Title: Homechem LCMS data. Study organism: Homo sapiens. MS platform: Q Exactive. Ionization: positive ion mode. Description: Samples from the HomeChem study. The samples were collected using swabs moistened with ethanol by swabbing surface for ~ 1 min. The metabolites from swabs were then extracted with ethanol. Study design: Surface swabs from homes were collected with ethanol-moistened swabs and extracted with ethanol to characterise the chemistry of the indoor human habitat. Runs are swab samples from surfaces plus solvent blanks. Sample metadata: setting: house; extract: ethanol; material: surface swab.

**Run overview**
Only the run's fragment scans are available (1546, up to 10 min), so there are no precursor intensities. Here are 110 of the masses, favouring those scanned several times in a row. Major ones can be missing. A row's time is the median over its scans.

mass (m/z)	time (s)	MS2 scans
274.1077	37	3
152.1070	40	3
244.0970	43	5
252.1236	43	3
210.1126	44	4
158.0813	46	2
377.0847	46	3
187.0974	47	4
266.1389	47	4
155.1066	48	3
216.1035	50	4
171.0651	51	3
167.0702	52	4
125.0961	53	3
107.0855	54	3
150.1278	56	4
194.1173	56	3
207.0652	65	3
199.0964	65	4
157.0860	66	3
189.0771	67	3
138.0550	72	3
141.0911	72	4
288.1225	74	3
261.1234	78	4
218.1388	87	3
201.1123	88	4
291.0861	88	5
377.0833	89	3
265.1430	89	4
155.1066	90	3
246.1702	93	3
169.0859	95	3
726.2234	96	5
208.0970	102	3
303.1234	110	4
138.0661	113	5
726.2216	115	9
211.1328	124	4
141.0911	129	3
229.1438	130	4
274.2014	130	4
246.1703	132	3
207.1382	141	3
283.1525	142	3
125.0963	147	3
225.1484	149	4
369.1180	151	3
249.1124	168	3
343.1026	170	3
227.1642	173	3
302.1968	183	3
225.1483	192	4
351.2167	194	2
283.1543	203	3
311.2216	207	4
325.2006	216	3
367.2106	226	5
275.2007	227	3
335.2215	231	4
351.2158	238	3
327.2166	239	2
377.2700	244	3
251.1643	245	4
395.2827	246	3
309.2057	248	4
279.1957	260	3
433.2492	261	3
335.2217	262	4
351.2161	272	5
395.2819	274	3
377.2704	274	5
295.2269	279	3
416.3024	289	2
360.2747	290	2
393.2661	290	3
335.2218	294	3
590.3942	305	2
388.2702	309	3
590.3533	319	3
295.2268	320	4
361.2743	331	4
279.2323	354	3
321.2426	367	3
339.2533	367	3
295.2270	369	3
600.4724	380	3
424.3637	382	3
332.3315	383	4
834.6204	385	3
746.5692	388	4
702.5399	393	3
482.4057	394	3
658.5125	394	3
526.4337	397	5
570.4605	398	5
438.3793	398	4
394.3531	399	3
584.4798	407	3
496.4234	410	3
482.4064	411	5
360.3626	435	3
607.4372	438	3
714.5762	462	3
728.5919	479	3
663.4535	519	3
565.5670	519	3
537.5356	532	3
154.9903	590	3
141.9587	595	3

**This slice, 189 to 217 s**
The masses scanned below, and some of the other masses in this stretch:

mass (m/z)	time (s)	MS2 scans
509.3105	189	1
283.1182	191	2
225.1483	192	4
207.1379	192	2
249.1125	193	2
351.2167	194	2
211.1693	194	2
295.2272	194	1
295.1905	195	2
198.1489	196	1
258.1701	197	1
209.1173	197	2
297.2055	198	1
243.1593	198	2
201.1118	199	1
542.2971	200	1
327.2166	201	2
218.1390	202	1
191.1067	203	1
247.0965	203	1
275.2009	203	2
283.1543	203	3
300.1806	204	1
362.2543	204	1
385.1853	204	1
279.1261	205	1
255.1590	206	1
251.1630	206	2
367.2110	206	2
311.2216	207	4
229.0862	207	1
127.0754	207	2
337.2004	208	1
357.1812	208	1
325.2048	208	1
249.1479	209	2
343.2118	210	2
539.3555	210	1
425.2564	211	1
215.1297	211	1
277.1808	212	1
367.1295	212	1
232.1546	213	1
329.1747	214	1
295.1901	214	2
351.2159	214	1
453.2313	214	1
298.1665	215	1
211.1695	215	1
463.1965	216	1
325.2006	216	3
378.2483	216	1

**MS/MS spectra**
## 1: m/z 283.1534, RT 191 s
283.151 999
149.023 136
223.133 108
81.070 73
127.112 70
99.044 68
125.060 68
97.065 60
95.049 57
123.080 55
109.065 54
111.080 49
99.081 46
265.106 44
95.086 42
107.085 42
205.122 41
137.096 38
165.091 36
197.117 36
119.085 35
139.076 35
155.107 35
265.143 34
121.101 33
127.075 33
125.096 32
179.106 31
Mass differences fit H2O to 265.143, C2H4O2 to 223.133, C6H10O4 to 137.096, C6H10O5 to 121.101. Tentative formulas, best first: C15H23O5+, score 0.85. Under C15H23O5+: assigned ions: 265.143 C15H21O4+, 223.133 C13H19O3+, 205.122 C13H17O2+, 197.117 C11H17O3+, 179.106 C11H15O2+, 165.091 C10H13O2+, 155.107 C9H15O2+, 149.023 C8H5O3+, 139.076 C8H11O2+, 137.096 C9H13O+, 127.112 C8H15O+, 127.075 C7H11O2+, 125.096 C8H13O+, 125.060 C7H9O2+, 123.080 C8H11O+, 121.101 C9H13+, 119.085 C9H11+, 111.080 C7H11O+, 109.065 C7H9O+, 107.085 C8H11+, 99.081 C6H11O+, 99.044 C5H7O2+, 97.065 C6H9O+, 95.086 C7H11+, 95.049 C6H7O+, 81.070 C6H9+.

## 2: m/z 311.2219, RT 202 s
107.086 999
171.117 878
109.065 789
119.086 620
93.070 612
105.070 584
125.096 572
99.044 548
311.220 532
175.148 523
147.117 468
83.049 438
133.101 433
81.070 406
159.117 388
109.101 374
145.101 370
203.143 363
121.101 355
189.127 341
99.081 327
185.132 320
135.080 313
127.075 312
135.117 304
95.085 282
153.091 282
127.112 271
Tentative formulas, best first: C18H31O4+, score 0.81. Under C18H31O4+: assigned ions: 175.148 C13H19+, 171.117 C13H15+, 159.117 C12H15+, 153.091 C9H13O2+, 147.117 C11H15+, 145.101 C11H13+, 135.117 C10H15+, 135.080 C9H11O+, 133.101 C10H13+, 127.112 C8H15O+, 127.075 C7H11O2+, 125.096 C8H13O+, 121.101 C9H13+, 119.086 C9H11+, 109.101 C8H13+, 109.065 C7H9O+, 107.086 C8H11+, 105.070 C8H9+, 99.081 C6H11O+, 99.044 C5H7O2+, 95.085 C7H11+, 93.070 C7H9+, 83.049 C5H7O+, 81.070 C6H9+. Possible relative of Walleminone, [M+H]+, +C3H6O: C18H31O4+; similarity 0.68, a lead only.

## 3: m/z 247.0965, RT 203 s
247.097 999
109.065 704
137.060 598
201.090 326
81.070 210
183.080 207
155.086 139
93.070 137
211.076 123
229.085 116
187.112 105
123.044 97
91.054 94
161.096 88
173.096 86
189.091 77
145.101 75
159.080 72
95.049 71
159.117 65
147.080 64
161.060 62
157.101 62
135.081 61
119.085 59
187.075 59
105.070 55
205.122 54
C14H15O4+; most likely C14H14O4 as [M+H]+. No structure assigned.
Fragment ions:
  81.070 C6H9+
  91.054 C7H7+
  93.070 C7H9+
  95.049 C6H7O+
  105.070 C8H9+
  109.065 C7H9O+
  119.085 C9H11+
  123.044 C7H7O2+
  135.081 C9H11O+
  137.060 C8H9O2+
  145.101 C11H13+
  147.080 C10H11O+
  155.086 C12H11+
  157.101 C12H13+
  159.080 C11H11O+
  159.117 C12H15+
  161.060 C10H9O2+
  161.096 C11H13O+
  173.096 C12H13O+
  183.080 C13H11O+
  187.075 C12H11O2+
  189.091 C12H13O2+
  201.090 C13H13O2+
  211.076 C14H11O2+
  247.097 precursor

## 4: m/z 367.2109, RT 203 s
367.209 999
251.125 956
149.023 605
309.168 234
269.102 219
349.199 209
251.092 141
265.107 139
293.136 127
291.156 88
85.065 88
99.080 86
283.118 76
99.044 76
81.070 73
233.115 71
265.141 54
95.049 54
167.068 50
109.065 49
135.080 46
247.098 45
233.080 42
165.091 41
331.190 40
Ion formula probably C18H32NaO6+.
Fragment ions:
  81.070 C6H9+
  85.065 C5H9O+
  95.049 C6H7O+
  99.044 C5H7O2+
  99.080 C6H11O+
  109.065 C7H9O+
  135.080 C9H11O+
  149.023 C8H5O3+
  165.091 C10H13O2+
  167.068 C7H12NaO3+
  233.115 C12H18NaO3+
  251.125 C12H20NaO4+
  265.141 C13H22NaO4+
  291.156 C15H24NaO4+
  293.136 C14H22NaO5+
  309.168 C15H26NaO5+
  349.199 C18H30NaO5+
  367.209 precursor

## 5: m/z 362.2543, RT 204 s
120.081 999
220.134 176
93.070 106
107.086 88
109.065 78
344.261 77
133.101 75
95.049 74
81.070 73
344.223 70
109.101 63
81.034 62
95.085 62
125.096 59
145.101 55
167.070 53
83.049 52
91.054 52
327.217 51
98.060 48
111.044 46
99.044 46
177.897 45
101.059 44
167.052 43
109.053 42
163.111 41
C18H36NO6+; most likely C18H35NO6 as [M+H]+. No structure assigned. A better scan would help confirm this.
Fragment ions:
  81.034 C5H5O+
  81.070 C6H9+
  83.049 C5H7O+
  91.054 C7H7+
  93.070 C7H9+
  95.049 C6H7O+
  95.085 C7H11+
  98.060 C5H8NO+
  99.044 C5H7O2+
  101.059 C5H9O2+
  107.086 C8H11+
  109.065 C7H9O+
  109.101 C8H13+
  111.044 C6H7O2+
  120.081 C8H10N+
  125.096 C8H13O+
  133.101 C10H13+
  145.101 C11H13+
  163.111 C11H15O+
  167.070 C9H11O3+
  327.217 C18H31O5+
Possible structures for C18H35NO6 [M+H]+ (probability):
  O=C(O)CNC(=O)CCCCCCCC(O)C(O)CCCCCCO (in silico) (15%)
  something else (85%)

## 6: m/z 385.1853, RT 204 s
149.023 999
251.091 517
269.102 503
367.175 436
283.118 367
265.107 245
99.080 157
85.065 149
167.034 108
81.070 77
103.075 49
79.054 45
C19H29O8+; most likely C19H28O8 as [M+H]+. No structure assigned. Class: Benzene and substituted derivatives.
Fragment ions:
  79.054 C6H7+
  81.070 C6H9+
  85.065 C5H9O+
  99.080 C6H11O+
  103.075 C5H11O2+
  149.023 C8H5O3+
  167.034 C8H7O4+
  251.091 C13H15O5+
  265.107 C14H17O5+
  269.102 C13H17O6+
  283.118 C14H19O6+
  367.175 C19H27O7+

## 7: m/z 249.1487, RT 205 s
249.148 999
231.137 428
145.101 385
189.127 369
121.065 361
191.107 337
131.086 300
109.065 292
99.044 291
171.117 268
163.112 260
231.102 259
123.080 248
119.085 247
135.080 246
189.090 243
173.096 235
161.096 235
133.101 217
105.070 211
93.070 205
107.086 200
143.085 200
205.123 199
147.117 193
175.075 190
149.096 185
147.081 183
Composition C15H21O3+; not identified further. A better scan would help confirm this.
Fragment ions:
  93.070 C7H9+
  99.044 C5H7O2+
  105.070 C8H9+
  107.086 C8H11+
  109.065 C7H9O+
  119.085 C9H11+
  121.065 C8H9O+
  123.080 C8H11O+
  131.086 C10H11+
  133.101 C10H13+
  135.080 C9H11O+
  143.085 C11H11+
  145.101 C11H13+
  147.081 C10H11O+
  147.117 C11H15+
  149.096 C10H13O+
  161.096 C11H13O+
  163.112 C11H15O+
  171.117 C13H15+
  173.096 C12H13O+
  175.075 C11H11O2+
  189.090 C12H13O2+
  189.127 C13H17O+
  191.107 C12H15O2+
  205.123 C13H17O2+
  231.137 C15H19O2+
  249.148 precursor

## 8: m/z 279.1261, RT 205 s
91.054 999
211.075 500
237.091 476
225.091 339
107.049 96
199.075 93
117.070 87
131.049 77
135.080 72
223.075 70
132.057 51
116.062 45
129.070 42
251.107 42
Tentative formulas, best first: C15H20ClN2O+, score 0.55. The first would be C15H19ClN2O as [M+H]+. Under C15H20ClN2O+: assigned ions: 135.080 C9H11O+, 132.057 C6H11ClN+, 131.049 C9H7O+, 129.070 C10H9+, 117.070 C9H9+, 107.049 C7H7O+, 91.054 C7H7+.

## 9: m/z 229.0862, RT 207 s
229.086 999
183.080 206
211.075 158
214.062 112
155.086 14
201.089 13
Elutes with scan 3, and the two masses fit one molecule, C14H14O4, as [M+H]+ there and [M+H-H2O]+ here. So this ion is probably C14H13O3+.
Fragment ions:
  155.086 C12H11+
  183.080 C13H11O+
  211.075 C14H11O2+
  214.062 C13H10O3+•
  229.086 precursor
Possible structures for C14H12O3 [M+H]+ (probability):
  Pannarol, Cc1cc(O)c2c(c1)oc1cc(O)cc(C)c12 (27%)
  3,7-dimethyldibenzofuran-1,9-diol, Cc1cc(O)c2c(c1)oc1cc(C)cc(O)c12 (6%)
  3,7-dihydroxy-1,9-dimethyldibenzofuran, Cc1cc(O)cc2oc3cc(O)cc(C)c3c12 (5%)
  9-methylfluorene-2,7,9-triol, CC1(O)c2cc(O)ccc2-c2ccc(O)cc21 (5%)
  something else (57%)

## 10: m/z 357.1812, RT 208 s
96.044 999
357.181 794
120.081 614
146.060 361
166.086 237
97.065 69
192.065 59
C20H25N2O4+; most likely C20H24N2O4 as [M+H]+. No structure assigned. Class: Carboxylic acids and derivatives.
Fragment ions:
  96.044 C5H6NO+
  97.065 C6H9O+
  120.081 C8H10N+
  146.060 C9H8NO+
  166.086 C9H12NO2+
  192.065 C10H10NO3+
  357.181 precursor

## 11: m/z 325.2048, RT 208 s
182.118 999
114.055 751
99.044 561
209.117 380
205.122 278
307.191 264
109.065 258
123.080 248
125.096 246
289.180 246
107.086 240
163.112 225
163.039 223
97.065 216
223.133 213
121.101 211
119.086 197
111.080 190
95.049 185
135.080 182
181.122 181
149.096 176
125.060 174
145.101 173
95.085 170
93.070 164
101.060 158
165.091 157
Fragments with one fitting formula: 163.112 C11H15O+, 149.096 C10H13O+, 145.101 C11H13+, 135.080 C9H11O+, 125.096 C8H13O+, 125.060 C7H9O2+, 123.080 C8H11O+, 121.101 C9H13+, 119.086 C9H11+, 114.055 C5H8NO2+, 109.065 C7H9O+, 107.086 C8H11+, 101.060 C5H9O2+, 99.044 C5H7O2+, 97.065 C6H9O+, 95.085 C7H11+, 95.049 C6H7O+, 93.070 C7H9+.

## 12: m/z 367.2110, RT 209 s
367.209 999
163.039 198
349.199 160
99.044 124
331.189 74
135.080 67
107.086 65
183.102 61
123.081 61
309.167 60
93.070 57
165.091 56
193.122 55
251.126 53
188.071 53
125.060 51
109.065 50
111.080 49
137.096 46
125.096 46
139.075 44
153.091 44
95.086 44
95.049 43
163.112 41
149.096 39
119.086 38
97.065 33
Mass differences fit H2O to 349.199, 2 H2O to 331.189. Fragments with one fitting formula: 163.112 C11H15O+, 149.096 C10H13O+, 137.096 C9H13O+, 135.080 C9H11O+, 125.096 C8H13O+, 125.060 C7H9O2+, 123.081 C8H11O+, 119.086 C9H11+, 111.080 C7H11O+, 109.065 C7H9O+, 107.086 C8H11+, 99.044 C5H7O2+, 97.065 C6H9O+, 95.086 C7H11+, 95.049 C6H7O+, 93.070 C7H9+.

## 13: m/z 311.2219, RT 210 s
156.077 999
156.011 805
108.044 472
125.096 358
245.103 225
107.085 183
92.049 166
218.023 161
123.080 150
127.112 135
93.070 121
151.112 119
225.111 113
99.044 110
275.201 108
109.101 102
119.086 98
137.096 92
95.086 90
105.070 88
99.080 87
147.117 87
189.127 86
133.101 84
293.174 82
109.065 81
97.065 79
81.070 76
Composition C18H31O4+; not identified further. A better scan would help confirm this.

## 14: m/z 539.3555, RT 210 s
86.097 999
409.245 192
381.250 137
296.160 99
Fragments with one fitting formula: 86.097 C5H12N+. Often a marker: 86.097 (leucine or isoleucine immonium); isomers are possible.

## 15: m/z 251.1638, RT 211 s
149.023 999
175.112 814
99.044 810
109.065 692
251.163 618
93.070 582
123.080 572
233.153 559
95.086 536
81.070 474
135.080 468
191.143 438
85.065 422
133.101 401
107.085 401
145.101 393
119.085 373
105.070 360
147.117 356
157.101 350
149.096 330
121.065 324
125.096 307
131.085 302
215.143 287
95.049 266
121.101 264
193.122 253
C15H23O3+; most likely C15H22O3 as [M+H]+. No structure assigned.
Fragment ions:
  81.070 C6H9+
  85.065 C5H9O+
  93.070 C7H9+
  95.049 C6H7O+
  95.086 C7H11+
  99.044 C5H7O2+
  105.070 C8H9+
  107.085 C8H11+
  109.065 C7H9O+
  119.085 C9H11+
  121.065 C8H9O+
  121.101 C9H13+
  123.080 C8H11O+
  125.096 C8H13O+
  131.085 C10H11+
  133.101 C10H13+
  135.080 C9H11O+
  145.101 C11H13+
  147.117 C11H15+
  149.096 C10H13O+
  157.101 C12H13+
  175.112 C12H15O+
  191.143 C13H19O+
  193.122 C12H17O2+
  215.143 C15H19O+
  233.153 C15H21O2+
  251.163 precursor

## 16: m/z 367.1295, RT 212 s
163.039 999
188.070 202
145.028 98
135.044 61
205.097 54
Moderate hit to N-Caffeoyltryptophan, O=C(C=Cc1ccc(O)c(O)c1)NC(Cc1c[nH]c2ccccc12)C(=O)O; C20H18N2O5 as [M+H]+. The formula is firmer than the structure.
Fragment ions:
  135.044 C8H7O2+
  145.028 C9H5O2+
  163.039 C9H7O3+
  188.070 C11H10NO2+
  205.097 C11H13N2O2+

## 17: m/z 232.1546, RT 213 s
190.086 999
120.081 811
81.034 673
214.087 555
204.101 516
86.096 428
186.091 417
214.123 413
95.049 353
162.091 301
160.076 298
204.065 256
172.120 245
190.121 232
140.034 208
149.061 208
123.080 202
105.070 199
Ion formula probably C11H22NO4+.

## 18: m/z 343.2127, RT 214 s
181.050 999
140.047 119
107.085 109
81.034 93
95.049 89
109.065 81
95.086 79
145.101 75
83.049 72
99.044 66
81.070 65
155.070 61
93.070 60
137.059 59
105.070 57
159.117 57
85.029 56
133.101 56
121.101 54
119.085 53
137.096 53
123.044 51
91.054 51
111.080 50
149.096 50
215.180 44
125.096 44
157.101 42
Ion formula probably C18H31O6+.
Fragment ions:
  81.034 C5H5O+
  81.070 C6H9+
  83.049 C5H7O+
  85.029 C4H5O2+
  91.054 C7H7+
  93.070 C7H9+
  95.049 C6H7O+
  95.086 C7H11+
  99.044 C5H7O2+
  105.070 C8H9+
  107.085 C8H11+
  109.065 C7H9O+
  111.080 C7H11O+
  119.085 C9H11+
  121.101 C9H13+
  123.044 C7H7O2+
  125.096 C8H13O+
  133.101 C10H13+
  137.059 C8H9O2+
  137.096 C9H13O+
  140.047 C7H8O3+•
  145.101 C11H13+
  149.096 C10H13O+
  155.070 C8H11O3+
  157.101 C12H13+
  159.117 C12H15+
  181.050 C9H9O4+
  215.180 C16H23+

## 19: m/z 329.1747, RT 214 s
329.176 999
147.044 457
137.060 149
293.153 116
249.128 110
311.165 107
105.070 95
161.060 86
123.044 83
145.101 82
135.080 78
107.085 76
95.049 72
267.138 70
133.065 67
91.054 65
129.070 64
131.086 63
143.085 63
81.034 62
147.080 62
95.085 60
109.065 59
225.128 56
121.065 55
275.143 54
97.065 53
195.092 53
Composition C20H25O4+; not identified further.
Fragment ions:
  81.034 C5H5O+
  91.054 C7H7+
  95.049 C6H7O+
  95.085 C7H11+
  97.065 C6H9O+
  105.070 C8H9+
  107.085 C8H11+
  109.065 C7H9O+
  121.065 C8H9O+
  123.044 C7H7O2+
  129.070 C10H9+
  131.086 C10H11+
  133.065 C9H9O+
  135.080 C9H11O+
  137.060 C8H9O2+
  143.085 C11H11+
  145.101 C11H13+
  147.044 C9H7O2+
  147.080 C10H11O+
  161.060 C10H9O2+
  225.128 C16H17O+
  249.128 C18H17O+
  267.138 C18H19O2+
  275.143 C20H19O+
  293.153 C20H21O2+
  311.165 C20H23O3+
  329.176 precursor

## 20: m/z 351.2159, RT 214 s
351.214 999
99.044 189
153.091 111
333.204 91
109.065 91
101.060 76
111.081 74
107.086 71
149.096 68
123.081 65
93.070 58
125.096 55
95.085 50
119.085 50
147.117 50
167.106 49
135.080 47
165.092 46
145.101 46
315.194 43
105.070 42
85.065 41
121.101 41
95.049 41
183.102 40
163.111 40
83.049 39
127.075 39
Mass differences fit H2O to 333.204, 2 H2O to 315.194. Fragments with one fitting formula: 147.117 C11H15+, 145.101 C11H13+, 135.080 C9H11O+, 125.096 C8H13O+, 123.081 C8H11O+, 121.101 C9H13+, 119.085 C9H11+, 111.081 C7H11O+, 109.065 C7H9O+, 107.086 C8H11+, 105.070 C8H9+, 101.060 C5H9O2+, 99.044 C5H7O2+, 95.085 C7H11+, 95.049 C6H7O+, 93.070 C7H9+, 85.065 C5H9O+, 83.049 C5H7O+.

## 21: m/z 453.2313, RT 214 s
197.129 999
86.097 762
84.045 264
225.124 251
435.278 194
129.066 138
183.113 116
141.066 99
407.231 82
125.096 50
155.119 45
Fragments with one fitting formula: 141.066 C6H9N2O2+, 129.066 C5H9N2O2+, 125.096 C8H13O+, 86.097 C5H12N+, 84.045 C4H6NO+. Often a marker: 86.097 (leucine or isoleucine immonium), 84.045 (glutamate or glutamine fragment); isomers are possible.

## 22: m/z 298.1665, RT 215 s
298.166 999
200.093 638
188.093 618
No annotation.

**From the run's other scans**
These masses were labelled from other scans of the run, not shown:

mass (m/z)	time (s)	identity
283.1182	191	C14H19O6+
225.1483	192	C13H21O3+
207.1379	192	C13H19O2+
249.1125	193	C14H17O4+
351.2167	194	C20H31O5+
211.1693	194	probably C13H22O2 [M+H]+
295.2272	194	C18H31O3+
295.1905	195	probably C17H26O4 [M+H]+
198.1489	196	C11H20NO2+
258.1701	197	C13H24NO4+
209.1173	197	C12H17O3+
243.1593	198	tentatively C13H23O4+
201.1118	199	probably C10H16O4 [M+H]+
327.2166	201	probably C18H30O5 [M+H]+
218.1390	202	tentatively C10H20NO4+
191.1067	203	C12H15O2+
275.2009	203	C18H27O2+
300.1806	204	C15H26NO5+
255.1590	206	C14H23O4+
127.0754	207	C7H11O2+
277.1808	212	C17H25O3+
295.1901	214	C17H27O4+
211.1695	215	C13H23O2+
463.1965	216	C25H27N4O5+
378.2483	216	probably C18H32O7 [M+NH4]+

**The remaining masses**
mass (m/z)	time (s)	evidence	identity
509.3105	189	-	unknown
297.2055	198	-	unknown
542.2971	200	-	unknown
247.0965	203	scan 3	probably C14H14O4 [M+H]+
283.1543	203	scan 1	unknown
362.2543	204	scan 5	probably C18H35NO6 [M+H]+
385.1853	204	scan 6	probably C19H28O8 [M+H]+
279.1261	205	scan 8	unknown
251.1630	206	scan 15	probably C15H22O3 [M+H]+
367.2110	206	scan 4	tentatively C18H32NaO6+
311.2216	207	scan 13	probably C18H31O4+
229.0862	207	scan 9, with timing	probably [M+H-H2O]+ of the molecule that gives 247.0965 (C14H14O4)
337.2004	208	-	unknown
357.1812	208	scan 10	probably C20H24N2O4 [M+H]+
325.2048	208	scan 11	unknown
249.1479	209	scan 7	probably C15H21O3+
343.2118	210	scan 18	tentatively C18H31O6+
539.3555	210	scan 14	unknown
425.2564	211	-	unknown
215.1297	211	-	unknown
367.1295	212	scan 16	tentatively N-Caffeoyltryptophan or an isomer, C20H18N2O5 [M+H]+
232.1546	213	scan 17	tentatively C11H22NO4+
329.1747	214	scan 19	C20H25O4+
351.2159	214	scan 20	unknown
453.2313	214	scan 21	unknown
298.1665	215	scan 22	unknown
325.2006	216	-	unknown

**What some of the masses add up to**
- At 203 s, 2 masses probably come from one molecule, C14H14O4: 247.0965 [M+H]+ and 229.0862 [M+H-H2O]+.